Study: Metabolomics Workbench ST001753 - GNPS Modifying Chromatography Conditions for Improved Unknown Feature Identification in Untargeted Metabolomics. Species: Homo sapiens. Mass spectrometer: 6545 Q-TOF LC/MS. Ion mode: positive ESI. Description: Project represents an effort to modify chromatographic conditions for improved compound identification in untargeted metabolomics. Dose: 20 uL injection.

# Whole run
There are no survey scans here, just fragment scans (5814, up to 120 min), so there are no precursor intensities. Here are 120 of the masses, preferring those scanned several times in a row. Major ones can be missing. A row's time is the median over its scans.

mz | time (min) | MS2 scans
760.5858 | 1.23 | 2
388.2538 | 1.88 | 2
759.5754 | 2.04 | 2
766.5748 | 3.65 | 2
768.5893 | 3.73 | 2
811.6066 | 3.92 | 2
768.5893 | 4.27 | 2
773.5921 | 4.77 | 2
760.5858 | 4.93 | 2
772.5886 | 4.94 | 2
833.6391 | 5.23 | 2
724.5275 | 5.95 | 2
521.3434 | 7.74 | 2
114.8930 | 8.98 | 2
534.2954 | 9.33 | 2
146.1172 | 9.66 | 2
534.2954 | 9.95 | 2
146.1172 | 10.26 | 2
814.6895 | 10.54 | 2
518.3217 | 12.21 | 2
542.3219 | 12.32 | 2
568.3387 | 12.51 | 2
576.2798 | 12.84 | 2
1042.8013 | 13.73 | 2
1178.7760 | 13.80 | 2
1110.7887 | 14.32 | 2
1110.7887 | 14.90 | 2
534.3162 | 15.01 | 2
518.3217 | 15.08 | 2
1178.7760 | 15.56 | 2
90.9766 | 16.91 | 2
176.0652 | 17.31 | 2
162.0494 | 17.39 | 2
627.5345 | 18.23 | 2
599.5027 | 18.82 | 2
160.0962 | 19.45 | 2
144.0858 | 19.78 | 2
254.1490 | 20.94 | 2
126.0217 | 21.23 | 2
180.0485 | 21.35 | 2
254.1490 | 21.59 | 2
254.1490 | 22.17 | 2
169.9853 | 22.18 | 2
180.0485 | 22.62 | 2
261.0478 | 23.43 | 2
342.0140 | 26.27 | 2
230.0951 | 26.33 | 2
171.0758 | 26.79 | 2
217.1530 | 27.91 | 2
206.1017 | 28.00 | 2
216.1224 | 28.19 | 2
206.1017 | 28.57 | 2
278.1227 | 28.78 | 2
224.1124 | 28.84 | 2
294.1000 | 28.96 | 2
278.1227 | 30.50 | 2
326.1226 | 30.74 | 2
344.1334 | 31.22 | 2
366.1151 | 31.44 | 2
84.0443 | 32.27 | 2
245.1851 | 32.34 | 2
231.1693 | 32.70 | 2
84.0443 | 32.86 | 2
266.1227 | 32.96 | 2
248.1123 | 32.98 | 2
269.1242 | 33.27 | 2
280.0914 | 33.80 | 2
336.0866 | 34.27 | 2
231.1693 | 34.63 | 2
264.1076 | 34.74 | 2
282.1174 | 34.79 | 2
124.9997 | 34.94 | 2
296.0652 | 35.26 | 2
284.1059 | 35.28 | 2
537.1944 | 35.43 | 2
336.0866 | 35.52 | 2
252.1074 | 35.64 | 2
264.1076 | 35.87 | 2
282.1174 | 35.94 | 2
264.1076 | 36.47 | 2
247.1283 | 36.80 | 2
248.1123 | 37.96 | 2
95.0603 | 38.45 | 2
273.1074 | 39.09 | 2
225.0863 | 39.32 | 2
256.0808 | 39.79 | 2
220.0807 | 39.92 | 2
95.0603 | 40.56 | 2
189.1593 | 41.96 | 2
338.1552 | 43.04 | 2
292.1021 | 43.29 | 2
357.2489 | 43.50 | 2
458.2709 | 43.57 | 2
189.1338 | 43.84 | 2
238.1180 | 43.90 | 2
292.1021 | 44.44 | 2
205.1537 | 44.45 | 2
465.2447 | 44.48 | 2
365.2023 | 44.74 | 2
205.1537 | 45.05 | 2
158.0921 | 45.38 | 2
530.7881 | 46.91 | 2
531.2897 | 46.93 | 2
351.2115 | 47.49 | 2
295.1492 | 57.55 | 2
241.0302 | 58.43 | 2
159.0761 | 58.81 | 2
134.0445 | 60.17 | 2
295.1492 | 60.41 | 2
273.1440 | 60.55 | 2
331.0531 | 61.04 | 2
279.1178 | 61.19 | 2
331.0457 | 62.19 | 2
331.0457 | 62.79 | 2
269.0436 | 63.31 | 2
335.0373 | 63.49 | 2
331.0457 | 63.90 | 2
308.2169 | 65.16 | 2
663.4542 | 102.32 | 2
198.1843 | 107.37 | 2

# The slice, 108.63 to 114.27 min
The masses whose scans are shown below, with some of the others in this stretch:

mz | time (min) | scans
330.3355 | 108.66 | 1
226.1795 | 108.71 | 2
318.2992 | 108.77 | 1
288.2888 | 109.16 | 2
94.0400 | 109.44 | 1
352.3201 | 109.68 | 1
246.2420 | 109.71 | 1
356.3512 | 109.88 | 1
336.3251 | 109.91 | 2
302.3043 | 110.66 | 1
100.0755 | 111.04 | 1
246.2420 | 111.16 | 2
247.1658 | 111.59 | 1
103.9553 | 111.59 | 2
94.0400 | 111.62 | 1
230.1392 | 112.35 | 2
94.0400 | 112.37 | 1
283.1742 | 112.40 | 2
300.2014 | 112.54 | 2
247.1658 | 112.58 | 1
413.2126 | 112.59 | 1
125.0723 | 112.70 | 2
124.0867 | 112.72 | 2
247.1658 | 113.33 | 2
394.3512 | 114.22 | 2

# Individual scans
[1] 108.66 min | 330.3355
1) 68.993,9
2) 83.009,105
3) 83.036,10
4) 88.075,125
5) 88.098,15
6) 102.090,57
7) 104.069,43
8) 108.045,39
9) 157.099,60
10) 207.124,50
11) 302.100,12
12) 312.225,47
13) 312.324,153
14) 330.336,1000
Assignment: C20H44NO2+; most likely C20H43NO2 as [M+H]+. No structure assigned.

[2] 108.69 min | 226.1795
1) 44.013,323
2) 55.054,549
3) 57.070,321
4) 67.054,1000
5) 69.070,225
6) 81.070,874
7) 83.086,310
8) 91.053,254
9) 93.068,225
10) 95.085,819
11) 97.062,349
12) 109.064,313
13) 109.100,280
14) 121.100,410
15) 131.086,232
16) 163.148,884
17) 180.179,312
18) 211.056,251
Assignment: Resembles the [M+H-H2O]+ spectrum of FA 13:1;O2 (m/z 227.1642); the precursor differs by +HN -O. Ion formula C13H24NO2+. The formula is firmer than the structure.
Assigned peaks: 163.148 C12H19+ (loss of CH5NO2); 95.085 C7H11+; 83.086 C6H11+; 81.070 C6H9+; 69.070 C5H9+; 67.054 C5H7+; 57.070 C4H9+; 55.054 C4H7+

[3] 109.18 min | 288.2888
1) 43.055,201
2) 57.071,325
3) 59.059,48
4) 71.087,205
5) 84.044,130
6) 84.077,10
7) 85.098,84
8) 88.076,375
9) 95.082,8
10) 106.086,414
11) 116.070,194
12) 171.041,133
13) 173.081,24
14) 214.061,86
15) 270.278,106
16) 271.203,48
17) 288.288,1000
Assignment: The ion is C17H38NO2+.
Assigned peaks: 288.288 C17H38NO2+ precursor; 270.278 C17H36NO+ (loss of H2O); 57.071 C4H9+; 43.055 C3H7+

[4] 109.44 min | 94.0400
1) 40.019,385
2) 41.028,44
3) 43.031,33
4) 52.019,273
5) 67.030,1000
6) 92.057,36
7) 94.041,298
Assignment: C4H4N3+; most likely C4H3N3 as [M+H]+. No structure assigned.
Candidates for C4H3N3 [M+H]+, with the chance of each: 1H-imidazole-5-carbonitrile, N#Cc1cnc[nH]1 (8%); 2-(aminomethylidene)propanedinitrile, N#CC(C#N)=CN (7%); other (85%)
Assigned peaks: 67.030 C3H3N2+ (loss of HCN); 52.019 C3H2N+ (loss of CH2N2); 40.019 C2H2N+ (loss of C2H2N2)

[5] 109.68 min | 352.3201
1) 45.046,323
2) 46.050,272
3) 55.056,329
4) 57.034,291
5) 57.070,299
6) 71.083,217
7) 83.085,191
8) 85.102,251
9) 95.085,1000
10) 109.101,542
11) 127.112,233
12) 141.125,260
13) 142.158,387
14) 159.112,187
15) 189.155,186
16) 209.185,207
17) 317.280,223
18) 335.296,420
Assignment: The ion is C22H42NO2+.
Assigned peaks: 335.296 C22H39O2+ (loss of NH3); 142.158 C9H20N+; 127.112 C8H15O+; 109.101 C8H13+; 95.085 C7H11+; 85.102 C6H13+; 83.085 C6H11+; 57.070 C4H9+; 57.034 C3H5O+

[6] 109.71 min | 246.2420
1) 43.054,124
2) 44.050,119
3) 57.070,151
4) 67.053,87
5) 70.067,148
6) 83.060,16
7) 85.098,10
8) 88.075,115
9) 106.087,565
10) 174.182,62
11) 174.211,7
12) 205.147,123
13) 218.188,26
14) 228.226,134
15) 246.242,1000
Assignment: C14H32NO2+; most likely C14H31NO2 as [M+H]+. No structure assigned.
Candidates, with the chance of each: 2-[decyl(2-hydroxyethyl)amino]ethanol, CCCCCCCCCCN(CCO)CCO as [M+H]+ (34%); Myristic acid, CCCCCCCCCCCCCC(=O)O as [M+NH4]+ (8%); other (58%)
Assigned peaks: 246.242 C14H32NO2+ precursor; 106.087 C4H12NO2+; 88.075 C4H10NO+; 57.070 C4H9+; 44.050 C2H6N+; 43.054 C3H7+

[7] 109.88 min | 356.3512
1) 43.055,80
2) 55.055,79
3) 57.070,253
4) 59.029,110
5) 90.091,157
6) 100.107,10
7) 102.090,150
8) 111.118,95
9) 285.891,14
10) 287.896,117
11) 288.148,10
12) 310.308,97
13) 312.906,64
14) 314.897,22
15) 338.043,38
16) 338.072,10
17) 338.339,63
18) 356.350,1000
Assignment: The ion is C22H46NO2+.
Candidates for C22H45NO2 [M+H]+, with the chance of each: CCCCCCCCCCCCCCC(O)C(C)NC(=O)C(C)(C)C (11%); N-(4-hydroxybutyl)octadecanamide, CCCCCCCCCCCCCCCCCC(=O)NCCCCO (4%); other (85%)
Assigned peaks: 356.350 C22H46NO2+ precursor; 111.118 C8H15+; 102.090 C5H12NO+; 90.091 C4H12NO+; 57.070 C4H9+; 55.055 C4H7+; 43.055 C3H7+

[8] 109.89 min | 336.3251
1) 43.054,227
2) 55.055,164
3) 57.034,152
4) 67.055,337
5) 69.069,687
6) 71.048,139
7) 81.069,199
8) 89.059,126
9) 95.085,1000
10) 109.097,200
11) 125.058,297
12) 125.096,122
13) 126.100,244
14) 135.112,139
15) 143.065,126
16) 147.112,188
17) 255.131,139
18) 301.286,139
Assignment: The ion is C22H42NO+.
Assigned peaks: 125.096 C8H13O+; 95.085 C7H11+; 81.069 C6H9+; 71.048 C4H7O+; 69.069 C5H9+; 67.055 C5H7+; 57.034 C3H5O+; 55.055 C4H7+; 43.054 C3H7+

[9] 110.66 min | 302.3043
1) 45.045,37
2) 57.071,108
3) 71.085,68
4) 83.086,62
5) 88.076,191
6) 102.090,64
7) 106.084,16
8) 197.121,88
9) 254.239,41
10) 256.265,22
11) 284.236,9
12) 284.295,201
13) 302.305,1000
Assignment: The ion is C18H40NO2+.
Assigned peaks: 302.305 C18H40NO2+ precursor; 284.295 C18H38NO+ (loss of H2O); 102.090 C5H12NO+; 88.076 C4H10NO+; 83.086 C6H11+; 71.085 C5H11+; 57.071 C4H9+

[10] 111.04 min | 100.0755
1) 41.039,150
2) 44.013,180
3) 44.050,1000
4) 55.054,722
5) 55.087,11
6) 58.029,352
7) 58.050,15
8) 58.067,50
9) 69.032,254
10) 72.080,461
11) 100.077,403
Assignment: C5H10NO+; most likely C5H9NO as [M+H]+. No structure assigned.
Assigned peaks: 72.080 C4H10N+ (loss of CO); 69.032 C4H5O+ (loss of CH5N); 58.029 C2H4NO+ (loss of C3H6); 55.054 C4H7+ (loss of CH3NO); 44.050 C2H6N+ (loss of C3H4O); 44.013 CH2NO+ (loss of C4H8); 41.039 C3H5+ (loss of C2H5NO)

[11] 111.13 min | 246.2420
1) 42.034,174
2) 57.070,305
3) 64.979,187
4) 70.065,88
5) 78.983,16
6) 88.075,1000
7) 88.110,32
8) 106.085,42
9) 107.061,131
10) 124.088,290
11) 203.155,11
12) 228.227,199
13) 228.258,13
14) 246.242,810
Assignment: The ion is C14H32NO2+. Class: Fatty Acyls.
Assigned peaks: 246.242 C14H32NO2+ precursor; 57.070 C4H9+

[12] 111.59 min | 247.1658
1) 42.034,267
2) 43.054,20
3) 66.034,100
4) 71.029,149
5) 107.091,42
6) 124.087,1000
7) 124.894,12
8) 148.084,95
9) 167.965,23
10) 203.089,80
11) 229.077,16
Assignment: The ion is C12H19N6+.
Assigned peaks: 124.087 C6H10N3+; 66.034 C4H4N+; 42.034 C2H4N+

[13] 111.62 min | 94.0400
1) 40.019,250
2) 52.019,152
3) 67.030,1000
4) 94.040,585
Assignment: C4H4N3+; most likely C4H3N3 as [M+H]+. No structure assigned.
Candidates for C4H3N3 [M+H]+, with the chance of each: 1H-imidazole-5-carbonitrile, N#Cc1cnc[nH]1 (8%); 2-(aminomethylidene)propanedinitrile, N#CC(C#N)=CN (7%); other (85%)
Assigned peaks: 94.040 C4H4N3+ precursor; 67.030 C3H3N2+ (loss of HCN); 52.019 C3H2N+ (loss of CH2N2); 40.019 C2H2N+ (loss of C2H2N2)

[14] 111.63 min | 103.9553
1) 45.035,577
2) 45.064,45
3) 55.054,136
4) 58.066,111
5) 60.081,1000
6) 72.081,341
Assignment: Not annotated.

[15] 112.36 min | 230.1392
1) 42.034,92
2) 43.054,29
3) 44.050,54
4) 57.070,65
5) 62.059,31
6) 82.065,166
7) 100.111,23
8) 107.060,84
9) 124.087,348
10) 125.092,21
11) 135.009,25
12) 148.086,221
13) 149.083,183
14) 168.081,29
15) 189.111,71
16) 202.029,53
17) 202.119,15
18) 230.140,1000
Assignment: The ion is C12H16N5+. Class: Diazines.
Assigned peaks: 230.140 C12H16N5+ precursor; 149.083 C7H9N4+ (loss of C5H7N); 148.086 C8H10N3+ (loss of C4H6N2); 124.087 C6H10N3+; 107.060 C6H7N2+; 82.065 C5H8N+; 57.070 C4H9+; 44.050 C2H6N+; 43.054 C3H7+; 42.034 C2H4N+

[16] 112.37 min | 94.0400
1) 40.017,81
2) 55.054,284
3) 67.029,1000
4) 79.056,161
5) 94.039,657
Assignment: C4H4N3+; most likely C4H3N3 as [M+H]+. No structure assigned.
Assigned peaks: 94.039 C4H4N3+ precursor; 67.029 C3H3N2+ (loss of HCN); 40.017 C2H2N+ (loss of C2H2N2)

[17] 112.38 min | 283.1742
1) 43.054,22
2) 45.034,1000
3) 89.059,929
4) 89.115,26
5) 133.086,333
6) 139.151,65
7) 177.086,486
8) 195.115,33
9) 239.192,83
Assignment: Hexaethylene glycol, OCCOCCOCCOCCOCCOCCO or a close isomer (C12H26O7, [M+H]+). Class: Organooxygen compounds.
Candidates for C12H26O7 [M+H]+, with the chance of each: Hexaethylene glycol, OCCOCCOCCOCCOCCOCCO (48%); other (52%)
Assigned peaks: 133.086 C6H13O3+; 89.059 C4H9O2+; 45.034 C2H5O+

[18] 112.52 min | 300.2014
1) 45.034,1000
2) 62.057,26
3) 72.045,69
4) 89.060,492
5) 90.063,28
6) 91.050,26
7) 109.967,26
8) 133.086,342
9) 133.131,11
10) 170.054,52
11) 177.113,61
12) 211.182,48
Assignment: Best structure, with high confidence: Hexaethylene glycol, OCCOCCOCCOCCOCCOCCO (C12H26O7, [M+NH4]+).
Candidates for C12H26O7 [M+NH4]+, with the chance of each: Hexaethylene glycol, OCCOCCOCCOCCOCCOCCO (90%); other (10%)
Assigned peaks: 133.086 C6H13O3+ (*CCOCCOCCO); 89.060 C4H9O2+ (*CCOCCO); 45.034 C2H5O+

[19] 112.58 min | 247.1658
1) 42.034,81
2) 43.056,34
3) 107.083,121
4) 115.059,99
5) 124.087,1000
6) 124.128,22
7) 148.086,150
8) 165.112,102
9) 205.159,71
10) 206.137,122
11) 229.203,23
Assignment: Best ion formula, uncertain: C12H19N6+. This ion alone may not settle the call.
Assigned peaks: 148.086 C8H10N3+ (loss of C4H9N3); 124.087 C6H10N3+; 42.034 C2H4N+

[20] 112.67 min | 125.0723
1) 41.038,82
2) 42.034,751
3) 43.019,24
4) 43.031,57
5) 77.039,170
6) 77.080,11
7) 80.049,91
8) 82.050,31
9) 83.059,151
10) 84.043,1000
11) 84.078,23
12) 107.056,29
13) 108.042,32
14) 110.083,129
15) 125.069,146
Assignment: The ion is C6H9N2O+.
Assigned peaks: 84.043 C4H6NO+ (loss of C2H3N); 80.049 C5H6N+ (loss of CH3NO); 42.034 C2H4N+ (loss of C4H5NO); 41.038 C3H5+ (loss of C3H4N2O)

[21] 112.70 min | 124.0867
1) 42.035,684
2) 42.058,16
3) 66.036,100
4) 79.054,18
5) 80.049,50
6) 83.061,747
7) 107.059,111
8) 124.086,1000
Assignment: The ion is C6H10N3+.
Assigned peaks: 124.086 C6H10N3+ precursor; 107.059 C6H7N2+ (loss of NH3); 83.061 C4H7N2+ (loss of C2H3N); 80.049 C5H6N+ (loss of CH4N2); 42.035 C2H4N+ (loss of C4H6N2)

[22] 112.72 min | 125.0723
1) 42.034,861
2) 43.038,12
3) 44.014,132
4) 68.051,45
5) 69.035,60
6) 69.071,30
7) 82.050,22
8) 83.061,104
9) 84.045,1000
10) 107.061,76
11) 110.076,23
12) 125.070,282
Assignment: The ion is C6H9N2O+.
Assigned peaks: 125.070 C6H9N2O+ precursor; 107.061 C6H7N2+ (loss of H2O); 84.045 C4H6NO+ (loss of C2H3N); 42.034 C2H4N+ (loss of C4H5NO)

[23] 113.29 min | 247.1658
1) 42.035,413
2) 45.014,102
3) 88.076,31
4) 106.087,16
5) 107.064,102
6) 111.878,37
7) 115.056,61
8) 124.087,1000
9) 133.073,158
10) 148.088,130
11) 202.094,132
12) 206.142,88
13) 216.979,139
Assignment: Best ion formula, uncertain: C12H19N6+. This ion alone may not settle the call.
Assigned peaks: 124.087 C6H10N3+; 42.035 C2H4N+

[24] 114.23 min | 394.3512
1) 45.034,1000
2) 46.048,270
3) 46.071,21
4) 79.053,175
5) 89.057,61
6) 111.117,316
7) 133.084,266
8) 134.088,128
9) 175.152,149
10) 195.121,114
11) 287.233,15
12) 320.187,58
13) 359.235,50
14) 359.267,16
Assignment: C21H48NO5+; most likely C21H44O5 as [M+NH4]+. No structure assigned. A better scan would help confirm this.
Candidates for C21H44O5 [M+NH4]+, with the chance of each: 2-[2-[2-(2-tridecoxyethoxy)ethoxy]ethoxy]ethanol, CCCCCCCCCCCCCOCCOCCOCCOCCO (13%); CCCCCCCCCCCC(C)OCCOCCOCCOCCO (in silico) (3%); other (84%)
Assigned peaks: 111.117 C8H15+; 79.053 C6H7+; 45.034 C2H5O+

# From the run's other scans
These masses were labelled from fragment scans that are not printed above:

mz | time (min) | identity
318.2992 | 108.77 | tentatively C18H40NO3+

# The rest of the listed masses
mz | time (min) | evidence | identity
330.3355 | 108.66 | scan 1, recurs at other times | probably C20H43NO2 [M+H]+ (perhaps background, or a peak's tail)
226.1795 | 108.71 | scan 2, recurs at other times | C13H24NO2+ (perhaps background, or a peak's tail)
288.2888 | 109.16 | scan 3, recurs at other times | C17H38NO2+ (perhaps background, or a peak's tail)
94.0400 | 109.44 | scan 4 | probably C4H3N3 [M+H]+
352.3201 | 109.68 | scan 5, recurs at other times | C22H42NO2+ (perhaps background, or a peak's tail)
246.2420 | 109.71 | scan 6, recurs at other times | probably C14H31NO2 [M+H]+ (perhaps background, or a peak's tail)
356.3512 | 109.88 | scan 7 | C22H46NO2+
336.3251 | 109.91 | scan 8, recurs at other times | C22H42NO+ (perhaps background, or a peak's tail)
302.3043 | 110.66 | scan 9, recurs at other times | C18H40NO2+ (perhaps background, or a peak's tail)
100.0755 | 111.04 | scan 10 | probably C5H9NO [M+H]+
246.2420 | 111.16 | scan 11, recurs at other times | C14H32NO2+ (perhaps background, or a peak's tail)
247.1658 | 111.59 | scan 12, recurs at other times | C12H19N6+ (perhaps background, or a peak's tail)
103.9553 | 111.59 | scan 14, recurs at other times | unknown (perhaps background, or a peak's tail)
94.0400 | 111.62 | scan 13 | probably C4H3N3 [M+H]+
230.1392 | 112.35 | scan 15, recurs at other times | C12H16N5+ (perhaps background, or a peak's tail)
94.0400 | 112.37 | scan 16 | probably C4H3N3 [M+H]+
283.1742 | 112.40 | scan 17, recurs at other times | Hexaethylene glycol or an isomer, C12H26O7 [M+H]+, usually a lab contaminant (perhaps background, or a peak's tail)
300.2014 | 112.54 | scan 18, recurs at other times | Hexaethylene glycol, C12H26O7 [M+NH4]+, usually a lab contaminant (perhaps background, or a peak's tail)
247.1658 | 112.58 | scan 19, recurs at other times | tentatively C12H19N6+ (perhaps background, or a peak's tail)
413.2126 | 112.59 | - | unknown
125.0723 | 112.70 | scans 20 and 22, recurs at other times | C6H9N2O+ (perhaps background, or a peak's tail)
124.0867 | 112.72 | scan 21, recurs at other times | C6H10N3+ (perhaps background, or a peak's tail)
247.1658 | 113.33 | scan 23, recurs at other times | tentatively C12H19N6+ (perhaps background, or a peak's tail)
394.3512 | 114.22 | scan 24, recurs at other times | probably C21H44O5 [M+NH4]+ (perhaps background, or a peak's tail)